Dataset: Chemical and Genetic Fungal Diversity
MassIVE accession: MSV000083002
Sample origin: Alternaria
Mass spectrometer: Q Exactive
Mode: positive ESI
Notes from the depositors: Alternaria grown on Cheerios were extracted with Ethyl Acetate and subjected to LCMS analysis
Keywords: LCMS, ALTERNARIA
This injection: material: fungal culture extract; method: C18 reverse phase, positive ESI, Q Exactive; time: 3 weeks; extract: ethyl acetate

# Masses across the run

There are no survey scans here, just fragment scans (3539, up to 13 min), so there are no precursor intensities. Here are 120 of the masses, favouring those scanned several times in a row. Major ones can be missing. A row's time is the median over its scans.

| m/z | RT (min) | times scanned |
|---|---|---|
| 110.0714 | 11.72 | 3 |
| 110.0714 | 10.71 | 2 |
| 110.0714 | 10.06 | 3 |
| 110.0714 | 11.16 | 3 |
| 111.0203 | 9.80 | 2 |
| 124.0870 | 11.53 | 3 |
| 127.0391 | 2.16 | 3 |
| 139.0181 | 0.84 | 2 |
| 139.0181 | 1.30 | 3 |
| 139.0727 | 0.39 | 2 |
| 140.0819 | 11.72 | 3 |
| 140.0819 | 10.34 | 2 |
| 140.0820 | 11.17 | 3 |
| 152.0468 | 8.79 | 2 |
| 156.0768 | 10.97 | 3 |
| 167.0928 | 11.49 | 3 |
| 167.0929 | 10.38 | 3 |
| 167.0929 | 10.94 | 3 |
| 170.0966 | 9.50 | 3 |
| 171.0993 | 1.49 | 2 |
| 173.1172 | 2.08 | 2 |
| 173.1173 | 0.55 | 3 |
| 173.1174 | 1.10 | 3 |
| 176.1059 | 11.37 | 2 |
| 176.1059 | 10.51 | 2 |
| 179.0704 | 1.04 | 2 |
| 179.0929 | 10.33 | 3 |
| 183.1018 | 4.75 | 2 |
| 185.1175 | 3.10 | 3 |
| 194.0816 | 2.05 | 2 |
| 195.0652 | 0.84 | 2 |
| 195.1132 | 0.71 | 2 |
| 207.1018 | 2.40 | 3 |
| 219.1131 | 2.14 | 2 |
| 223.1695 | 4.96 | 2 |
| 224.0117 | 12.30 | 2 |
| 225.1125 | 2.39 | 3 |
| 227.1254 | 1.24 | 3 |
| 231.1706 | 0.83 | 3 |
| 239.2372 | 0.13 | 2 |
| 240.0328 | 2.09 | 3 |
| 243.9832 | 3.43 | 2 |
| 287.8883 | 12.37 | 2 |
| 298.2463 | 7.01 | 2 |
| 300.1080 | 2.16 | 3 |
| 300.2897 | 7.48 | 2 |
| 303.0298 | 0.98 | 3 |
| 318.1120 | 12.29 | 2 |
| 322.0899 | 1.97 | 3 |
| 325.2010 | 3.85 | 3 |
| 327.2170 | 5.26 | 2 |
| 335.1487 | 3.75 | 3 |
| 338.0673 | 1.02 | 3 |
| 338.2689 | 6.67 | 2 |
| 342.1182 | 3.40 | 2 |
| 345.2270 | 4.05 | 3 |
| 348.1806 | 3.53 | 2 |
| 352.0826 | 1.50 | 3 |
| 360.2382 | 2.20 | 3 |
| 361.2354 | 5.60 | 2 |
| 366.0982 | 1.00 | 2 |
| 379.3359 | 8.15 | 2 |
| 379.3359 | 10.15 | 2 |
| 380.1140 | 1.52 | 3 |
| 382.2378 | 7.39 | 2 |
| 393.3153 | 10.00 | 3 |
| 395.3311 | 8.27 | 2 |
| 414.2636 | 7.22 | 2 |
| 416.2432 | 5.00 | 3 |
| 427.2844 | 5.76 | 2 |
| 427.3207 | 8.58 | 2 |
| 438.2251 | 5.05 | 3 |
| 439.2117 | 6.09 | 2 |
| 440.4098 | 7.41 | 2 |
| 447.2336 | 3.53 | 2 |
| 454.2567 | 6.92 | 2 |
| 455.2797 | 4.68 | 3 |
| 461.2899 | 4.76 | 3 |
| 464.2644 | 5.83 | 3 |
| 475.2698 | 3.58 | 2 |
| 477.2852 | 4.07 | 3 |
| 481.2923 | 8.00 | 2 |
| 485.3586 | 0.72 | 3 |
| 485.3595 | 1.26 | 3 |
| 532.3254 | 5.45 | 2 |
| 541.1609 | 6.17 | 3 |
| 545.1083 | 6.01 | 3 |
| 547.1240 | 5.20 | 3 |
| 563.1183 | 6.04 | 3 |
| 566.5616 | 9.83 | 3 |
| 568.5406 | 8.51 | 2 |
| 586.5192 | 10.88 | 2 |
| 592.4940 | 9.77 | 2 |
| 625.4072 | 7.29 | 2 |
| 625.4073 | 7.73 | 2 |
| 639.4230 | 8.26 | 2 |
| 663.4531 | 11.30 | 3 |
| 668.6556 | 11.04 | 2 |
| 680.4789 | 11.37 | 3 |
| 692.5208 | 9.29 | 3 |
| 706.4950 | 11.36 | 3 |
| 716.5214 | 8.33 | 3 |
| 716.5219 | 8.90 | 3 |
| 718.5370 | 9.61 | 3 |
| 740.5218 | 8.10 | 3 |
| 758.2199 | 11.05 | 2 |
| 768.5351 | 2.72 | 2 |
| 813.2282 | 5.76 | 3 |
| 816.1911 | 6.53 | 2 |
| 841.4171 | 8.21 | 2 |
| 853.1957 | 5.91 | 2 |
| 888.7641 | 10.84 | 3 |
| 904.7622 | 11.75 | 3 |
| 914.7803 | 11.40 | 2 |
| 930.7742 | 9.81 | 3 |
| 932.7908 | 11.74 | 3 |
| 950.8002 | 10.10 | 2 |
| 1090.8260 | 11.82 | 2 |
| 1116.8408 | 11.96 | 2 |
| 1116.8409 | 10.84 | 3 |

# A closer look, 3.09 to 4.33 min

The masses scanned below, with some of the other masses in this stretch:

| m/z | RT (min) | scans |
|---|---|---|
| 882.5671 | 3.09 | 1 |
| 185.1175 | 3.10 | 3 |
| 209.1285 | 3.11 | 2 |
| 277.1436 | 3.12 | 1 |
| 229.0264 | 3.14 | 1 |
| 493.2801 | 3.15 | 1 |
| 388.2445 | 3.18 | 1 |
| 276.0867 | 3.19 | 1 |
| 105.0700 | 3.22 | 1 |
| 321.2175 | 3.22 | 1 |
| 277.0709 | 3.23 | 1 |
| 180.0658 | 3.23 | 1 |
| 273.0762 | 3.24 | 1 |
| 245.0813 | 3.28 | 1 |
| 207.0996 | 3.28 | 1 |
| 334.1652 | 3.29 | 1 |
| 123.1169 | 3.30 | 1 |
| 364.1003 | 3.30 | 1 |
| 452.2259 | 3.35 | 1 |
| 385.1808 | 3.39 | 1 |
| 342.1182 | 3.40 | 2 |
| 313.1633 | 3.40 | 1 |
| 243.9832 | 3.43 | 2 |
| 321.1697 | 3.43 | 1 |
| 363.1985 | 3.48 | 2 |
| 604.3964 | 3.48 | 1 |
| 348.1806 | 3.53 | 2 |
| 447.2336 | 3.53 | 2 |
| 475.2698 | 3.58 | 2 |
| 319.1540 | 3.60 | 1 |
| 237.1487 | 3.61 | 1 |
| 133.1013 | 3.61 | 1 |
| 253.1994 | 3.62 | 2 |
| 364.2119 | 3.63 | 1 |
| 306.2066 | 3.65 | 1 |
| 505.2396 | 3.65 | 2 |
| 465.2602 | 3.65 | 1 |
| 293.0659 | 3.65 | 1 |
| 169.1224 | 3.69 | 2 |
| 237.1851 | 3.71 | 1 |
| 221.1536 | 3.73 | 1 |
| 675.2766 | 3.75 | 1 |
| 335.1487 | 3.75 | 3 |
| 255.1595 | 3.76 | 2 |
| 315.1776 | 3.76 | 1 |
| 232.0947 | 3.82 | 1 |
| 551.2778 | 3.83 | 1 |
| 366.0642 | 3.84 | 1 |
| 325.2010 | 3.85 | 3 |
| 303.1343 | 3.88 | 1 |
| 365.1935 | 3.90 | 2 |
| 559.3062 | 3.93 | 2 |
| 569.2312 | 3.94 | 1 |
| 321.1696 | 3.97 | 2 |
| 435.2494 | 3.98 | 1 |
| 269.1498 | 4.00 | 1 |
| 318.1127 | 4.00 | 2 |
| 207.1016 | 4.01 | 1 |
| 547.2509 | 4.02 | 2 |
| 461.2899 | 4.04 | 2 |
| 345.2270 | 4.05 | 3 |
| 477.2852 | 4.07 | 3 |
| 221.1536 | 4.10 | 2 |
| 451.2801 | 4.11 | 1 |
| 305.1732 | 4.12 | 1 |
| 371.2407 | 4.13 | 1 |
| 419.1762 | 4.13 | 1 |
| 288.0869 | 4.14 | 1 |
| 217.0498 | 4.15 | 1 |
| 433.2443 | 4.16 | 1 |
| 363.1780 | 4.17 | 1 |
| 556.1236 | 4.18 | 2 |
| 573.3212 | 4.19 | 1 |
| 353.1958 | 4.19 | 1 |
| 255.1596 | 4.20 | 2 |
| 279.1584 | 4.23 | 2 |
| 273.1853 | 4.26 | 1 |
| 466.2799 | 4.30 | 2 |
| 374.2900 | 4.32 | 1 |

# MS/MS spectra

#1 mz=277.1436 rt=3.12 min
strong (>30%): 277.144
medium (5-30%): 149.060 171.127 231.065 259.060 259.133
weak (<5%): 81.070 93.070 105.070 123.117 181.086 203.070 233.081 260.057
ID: The ion is C16H21O4+. Estimated probability 0.92.

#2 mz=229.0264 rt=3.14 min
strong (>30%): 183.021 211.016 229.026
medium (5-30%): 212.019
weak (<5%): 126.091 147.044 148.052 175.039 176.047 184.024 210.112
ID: Likely formula C10H9ClO4 ([M+H]+, ion C10H10ClO4+). Estimated probability 0.97.

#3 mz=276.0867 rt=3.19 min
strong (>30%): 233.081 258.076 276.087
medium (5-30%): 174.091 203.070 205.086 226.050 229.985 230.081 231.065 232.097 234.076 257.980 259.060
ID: The ion is C14H14NO5+. Estimated probability 0.99.

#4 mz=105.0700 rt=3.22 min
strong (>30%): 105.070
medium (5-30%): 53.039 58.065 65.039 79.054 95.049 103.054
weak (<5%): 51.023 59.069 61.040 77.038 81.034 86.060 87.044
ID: The ion is C8H9+.

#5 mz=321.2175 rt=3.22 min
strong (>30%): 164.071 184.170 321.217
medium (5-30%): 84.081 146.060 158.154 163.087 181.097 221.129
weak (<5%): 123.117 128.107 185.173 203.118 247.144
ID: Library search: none. Tentative formulas, best first: C18H29N2O3+, score 0.62. Top candidate: [M+H]+ of C18H28N2O3. Small ions: 158.154 C9H20NO+, 128.107 C7H14NO+, 123.117 C9H15+, 84.081 C5H10N+.

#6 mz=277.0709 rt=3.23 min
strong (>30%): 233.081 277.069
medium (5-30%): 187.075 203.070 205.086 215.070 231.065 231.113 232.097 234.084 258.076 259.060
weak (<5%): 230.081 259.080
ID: Likely formula C14H12O6 ([M+H]+, ion C14H13O6+). Estimated probability 0.85.

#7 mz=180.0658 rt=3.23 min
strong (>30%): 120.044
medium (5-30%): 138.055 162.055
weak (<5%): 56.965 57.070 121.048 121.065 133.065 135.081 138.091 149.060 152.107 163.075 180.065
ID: Level 3: related to the [M+H-2H2O]+ ion of pantothenic acid, CC(C)(CO)C(O)C(=O)NCCC(=O)O, with -H4 (-4.0313 Da). Ion formula C9H10NO3+. The scaffold is a hypothesis.

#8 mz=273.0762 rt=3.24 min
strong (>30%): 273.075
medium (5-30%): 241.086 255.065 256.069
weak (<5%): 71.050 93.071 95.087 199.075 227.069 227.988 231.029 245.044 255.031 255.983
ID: Likely formula C15H12O5 ([M+H]+, ion C15H13O5+). Estimated probability 0.85.

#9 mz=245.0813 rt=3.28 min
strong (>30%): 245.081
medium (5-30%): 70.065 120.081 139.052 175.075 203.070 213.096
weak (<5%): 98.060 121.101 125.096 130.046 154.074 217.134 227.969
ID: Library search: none. No formula scored well. Precursor loses C2H2O to 203.070. Small ions: 98.060 C5H8NO+, 70.065 C4H8N+.

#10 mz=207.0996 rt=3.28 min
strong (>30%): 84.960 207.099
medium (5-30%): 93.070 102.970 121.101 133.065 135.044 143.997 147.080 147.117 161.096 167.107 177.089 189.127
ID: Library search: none. No formula scored well. Precursor loses CH2O to 177.089. Small ions: 147.117 C11H15+, 93.070 C7H9+.

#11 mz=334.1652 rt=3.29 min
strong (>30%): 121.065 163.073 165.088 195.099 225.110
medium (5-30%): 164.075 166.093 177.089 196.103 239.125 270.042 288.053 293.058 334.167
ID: The ion is C18H24NO5+. A better scan would help confirm this. Much of the strong signal is not assigned to this ion.

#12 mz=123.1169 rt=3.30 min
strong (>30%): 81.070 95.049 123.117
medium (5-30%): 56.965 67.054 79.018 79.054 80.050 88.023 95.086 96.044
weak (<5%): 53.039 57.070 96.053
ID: The ion is C9H15+.

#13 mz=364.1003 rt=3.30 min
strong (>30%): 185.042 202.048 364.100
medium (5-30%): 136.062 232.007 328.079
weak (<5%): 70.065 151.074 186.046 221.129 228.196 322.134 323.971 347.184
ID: Likely formula C15H19NO8 ([M+Na]+, ion C15H19NNaO8+). Estimated probability 0.96.
Candidates for C15H19NO8 [M+Na]+, with the chance of each: 11% CC(=O)Nc1ccccc1C(=O)OC1OC(CO)C(O)C(O)C1O (in silico); 89% other

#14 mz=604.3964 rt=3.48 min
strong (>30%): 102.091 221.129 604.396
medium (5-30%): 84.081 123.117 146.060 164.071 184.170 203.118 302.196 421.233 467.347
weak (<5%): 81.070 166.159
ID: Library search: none. Tentative formulas, best first: C33H54N3O7+, score 0.52. Small ions: 166.159 C11H20N+, 123.117 C9H15+, 102.091 C5H12NO+, 84.081 C5H10N+, 81.070 C6H9+.

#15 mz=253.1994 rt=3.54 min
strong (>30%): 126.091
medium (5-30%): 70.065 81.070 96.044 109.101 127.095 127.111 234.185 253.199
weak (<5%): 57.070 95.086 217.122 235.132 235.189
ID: The ion is C15H26NO2+. What was isolated is the M+1 isotope of that ion. Estimated probability 0.98.

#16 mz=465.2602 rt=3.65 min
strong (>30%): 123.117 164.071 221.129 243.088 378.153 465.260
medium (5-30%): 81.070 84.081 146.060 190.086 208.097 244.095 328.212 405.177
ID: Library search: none. No formula scored well. Small ions: 123.117 C9H15+, 84.081 C5H10N+, 81.070 C6H9+.

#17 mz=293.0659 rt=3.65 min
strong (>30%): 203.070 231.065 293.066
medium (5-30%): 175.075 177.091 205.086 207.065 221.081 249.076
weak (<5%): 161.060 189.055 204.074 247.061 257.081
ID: Ion formula probably C14H13O7+. Estimated probability 0.65.

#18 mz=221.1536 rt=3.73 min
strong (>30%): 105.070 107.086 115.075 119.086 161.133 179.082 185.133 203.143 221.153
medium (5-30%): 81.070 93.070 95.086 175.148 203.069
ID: Likely formula C14H20O2 ([M+H]+, ion C14H21O2+). Estimated probability 0.81.

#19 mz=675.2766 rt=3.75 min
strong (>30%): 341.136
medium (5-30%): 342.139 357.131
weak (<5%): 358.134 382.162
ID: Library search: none. Tentative formulas, best first: C33H43N2O13+, score 0.24.

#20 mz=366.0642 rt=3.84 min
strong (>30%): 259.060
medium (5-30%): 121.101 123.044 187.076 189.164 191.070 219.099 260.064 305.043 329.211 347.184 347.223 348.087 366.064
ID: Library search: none. No formula scored well. Small ions: 123.044 C7H7O2+.

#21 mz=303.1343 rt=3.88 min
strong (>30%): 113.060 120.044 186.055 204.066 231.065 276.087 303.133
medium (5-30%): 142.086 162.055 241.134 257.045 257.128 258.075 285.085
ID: Likely formula C16H18N2O4 ([M+H]+, ion C16H19N2O4+). Estimated probability 0.79.

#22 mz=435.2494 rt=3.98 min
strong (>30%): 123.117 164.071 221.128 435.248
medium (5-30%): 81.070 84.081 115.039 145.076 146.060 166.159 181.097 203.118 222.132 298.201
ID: Likely formula C23H34N2O6 ([M+H]+, ion C23H35N2O6+). Estimated probability 0.98. Likely class: Benzene and substituted derivatives.

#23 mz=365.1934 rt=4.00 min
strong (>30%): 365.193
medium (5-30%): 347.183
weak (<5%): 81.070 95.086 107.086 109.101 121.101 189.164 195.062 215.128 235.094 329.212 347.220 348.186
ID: Likely formula C18H30O6 ([M+Na]+, ion C18H30NaO6+). Estimated probability 0.97.
Candidates for C18H30O6 [M+Na]+, with the chance of each: 16% 2,3-Dinor-TXB2 (LMFA03030003), CCCCCC(O)C=CC1OC(O)CC(O)C1CC=CCC(=O)O; 7% 2,3-Dinor-6-keto-prostaglandin F1 a, CCCCCC(O)C=CC1C(O)CC(O)C1CC(=O)CCC(=O)O; 4% CCC=CCC1OC(C(O)C=CC(O)CCCCC(=O)O)CC1O; 3% CCC(O)C=CC1OC(C(O)CC=CCCCCC(=O)O)CC1O (in silico); 70% other

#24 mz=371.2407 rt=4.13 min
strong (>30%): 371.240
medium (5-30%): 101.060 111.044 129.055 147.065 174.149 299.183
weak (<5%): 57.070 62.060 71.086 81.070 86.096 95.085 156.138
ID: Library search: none. No formula scored well. Small ions: 174.149 C9H20NO2+, 147.065 C6H11O4+, 129.055 C6H9O3+, 111.044 C6H7O2+, 101.060 C5H9O2+.

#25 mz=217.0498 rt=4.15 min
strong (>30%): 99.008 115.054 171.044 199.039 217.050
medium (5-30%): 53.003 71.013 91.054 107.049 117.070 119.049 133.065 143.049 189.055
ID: Likely formula C12H8O4 ([M+H]+, ion C12H9O4+). Estimated probability 0.72.

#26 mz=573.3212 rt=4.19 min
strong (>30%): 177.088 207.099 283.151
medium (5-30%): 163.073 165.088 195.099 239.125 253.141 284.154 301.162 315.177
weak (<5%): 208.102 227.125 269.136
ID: Ion formula probably C36H45O6+. This ion alone may not settle the call. Much of the strong signal is not assigned to this ion.

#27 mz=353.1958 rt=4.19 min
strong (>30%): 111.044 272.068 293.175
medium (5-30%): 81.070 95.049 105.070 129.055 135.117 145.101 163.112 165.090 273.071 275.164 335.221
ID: Ion formula probably C19H29O6+. A better scan would help confirm this. Estimated probability 0.74.

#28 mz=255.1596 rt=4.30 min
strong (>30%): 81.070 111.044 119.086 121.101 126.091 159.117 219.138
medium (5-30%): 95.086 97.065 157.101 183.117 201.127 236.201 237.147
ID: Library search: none. No formula scored well. Precursor loses 2 H2O to 219.138, 3 H2O to 201.127. Small ions: 119.086 C9H11+, 111.044 C6H7O2+, 97.065 C6H9O+, 95.086 C7H11+, 81.070 C6H9+.

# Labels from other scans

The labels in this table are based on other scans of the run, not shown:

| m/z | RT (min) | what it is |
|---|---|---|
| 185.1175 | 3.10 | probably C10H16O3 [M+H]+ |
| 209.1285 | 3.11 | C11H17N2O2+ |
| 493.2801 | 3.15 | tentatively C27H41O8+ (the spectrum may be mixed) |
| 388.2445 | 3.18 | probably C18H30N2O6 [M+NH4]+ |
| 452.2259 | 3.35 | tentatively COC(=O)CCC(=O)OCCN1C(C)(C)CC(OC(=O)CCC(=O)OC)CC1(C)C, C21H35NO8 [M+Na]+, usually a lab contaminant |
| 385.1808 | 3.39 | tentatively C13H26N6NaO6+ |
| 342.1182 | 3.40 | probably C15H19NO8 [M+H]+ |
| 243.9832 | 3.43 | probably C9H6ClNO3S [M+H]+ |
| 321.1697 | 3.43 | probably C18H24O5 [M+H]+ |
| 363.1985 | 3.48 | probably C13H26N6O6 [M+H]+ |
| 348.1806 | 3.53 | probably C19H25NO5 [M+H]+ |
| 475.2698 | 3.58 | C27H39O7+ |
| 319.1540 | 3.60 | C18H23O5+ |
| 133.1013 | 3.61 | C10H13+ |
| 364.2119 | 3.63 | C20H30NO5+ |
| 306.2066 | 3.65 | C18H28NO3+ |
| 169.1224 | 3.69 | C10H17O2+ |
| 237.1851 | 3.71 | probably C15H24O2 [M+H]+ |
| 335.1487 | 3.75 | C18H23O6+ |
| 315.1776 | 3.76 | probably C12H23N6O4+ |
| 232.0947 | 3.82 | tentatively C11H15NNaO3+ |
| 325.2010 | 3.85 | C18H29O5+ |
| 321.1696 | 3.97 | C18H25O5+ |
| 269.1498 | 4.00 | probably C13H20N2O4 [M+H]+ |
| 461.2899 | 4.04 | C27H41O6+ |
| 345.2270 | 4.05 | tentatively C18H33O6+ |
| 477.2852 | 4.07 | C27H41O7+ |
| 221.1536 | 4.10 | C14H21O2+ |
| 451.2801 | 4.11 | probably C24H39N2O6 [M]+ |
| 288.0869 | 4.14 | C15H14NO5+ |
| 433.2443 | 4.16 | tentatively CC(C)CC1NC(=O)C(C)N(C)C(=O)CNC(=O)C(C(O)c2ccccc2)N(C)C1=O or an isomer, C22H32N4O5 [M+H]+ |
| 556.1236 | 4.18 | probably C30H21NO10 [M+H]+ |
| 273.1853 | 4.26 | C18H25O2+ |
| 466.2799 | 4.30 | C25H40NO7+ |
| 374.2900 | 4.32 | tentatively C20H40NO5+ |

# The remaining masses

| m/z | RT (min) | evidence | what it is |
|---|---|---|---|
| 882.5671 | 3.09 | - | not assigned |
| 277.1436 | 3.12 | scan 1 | C16H21O4+ |
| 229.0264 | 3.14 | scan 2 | probably C10H9ClO4 [M+H]+ |
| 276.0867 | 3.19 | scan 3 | C14H14NO5+ |
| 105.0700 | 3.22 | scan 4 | probably C8H9+ |
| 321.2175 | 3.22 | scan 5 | not assigned |
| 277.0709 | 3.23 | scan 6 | probably C14H12O6 [M+H]+ |
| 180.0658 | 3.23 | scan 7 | C9H10NO3+ |
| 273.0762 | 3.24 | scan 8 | probably C15H12O5 [M+H]+ |
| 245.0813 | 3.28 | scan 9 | not assigned |
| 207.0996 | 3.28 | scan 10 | not assigned |
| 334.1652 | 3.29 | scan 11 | probably C18H24NO5+ (the spectrum may be mixed) |
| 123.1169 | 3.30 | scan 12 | probably C9H15+ |
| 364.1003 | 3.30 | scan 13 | probably C15H19NO8 [M+Na]+ |
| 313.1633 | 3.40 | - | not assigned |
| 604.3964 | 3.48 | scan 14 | not assigned |
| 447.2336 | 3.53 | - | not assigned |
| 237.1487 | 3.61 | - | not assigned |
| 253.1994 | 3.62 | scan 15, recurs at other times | perhaps an isotope peak of C15H26NO2+ (perhaps background, or a peak's tail) |
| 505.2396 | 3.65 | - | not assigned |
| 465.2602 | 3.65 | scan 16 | not assigned |
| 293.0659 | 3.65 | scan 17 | tentatively C14H13O7+ |
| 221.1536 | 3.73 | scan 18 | probably C14H20O2 [M+H]+ |
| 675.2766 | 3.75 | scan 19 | not assigned |
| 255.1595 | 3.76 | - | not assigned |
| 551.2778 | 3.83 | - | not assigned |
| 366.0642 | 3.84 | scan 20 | not assigned |
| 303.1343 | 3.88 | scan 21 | probably C16H18N2O4 [M+H]+ |
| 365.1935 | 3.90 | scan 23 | probably C18H30O6 [M+Na]+ |
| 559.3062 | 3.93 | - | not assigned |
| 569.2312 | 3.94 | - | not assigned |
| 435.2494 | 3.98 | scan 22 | probably C23H34N2O6 [M+H]+ |
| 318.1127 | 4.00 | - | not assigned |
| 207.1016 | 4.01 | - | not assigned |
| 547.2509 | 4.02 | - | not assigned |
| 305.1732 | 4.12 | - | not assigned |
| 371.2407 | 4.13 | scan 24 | not assigned |
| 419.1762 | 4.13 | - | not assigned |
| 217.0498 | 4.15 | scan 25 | probably C12H8O4 [M+H]+ |
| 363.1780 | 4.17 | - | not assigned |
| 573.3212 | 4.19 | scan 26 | tentatively C36H45O6+ (the spectrum may be mixed) |
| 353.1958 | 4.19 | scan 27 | tentatively C19H29O6+ |
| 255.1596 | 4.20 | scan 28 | not assigned |
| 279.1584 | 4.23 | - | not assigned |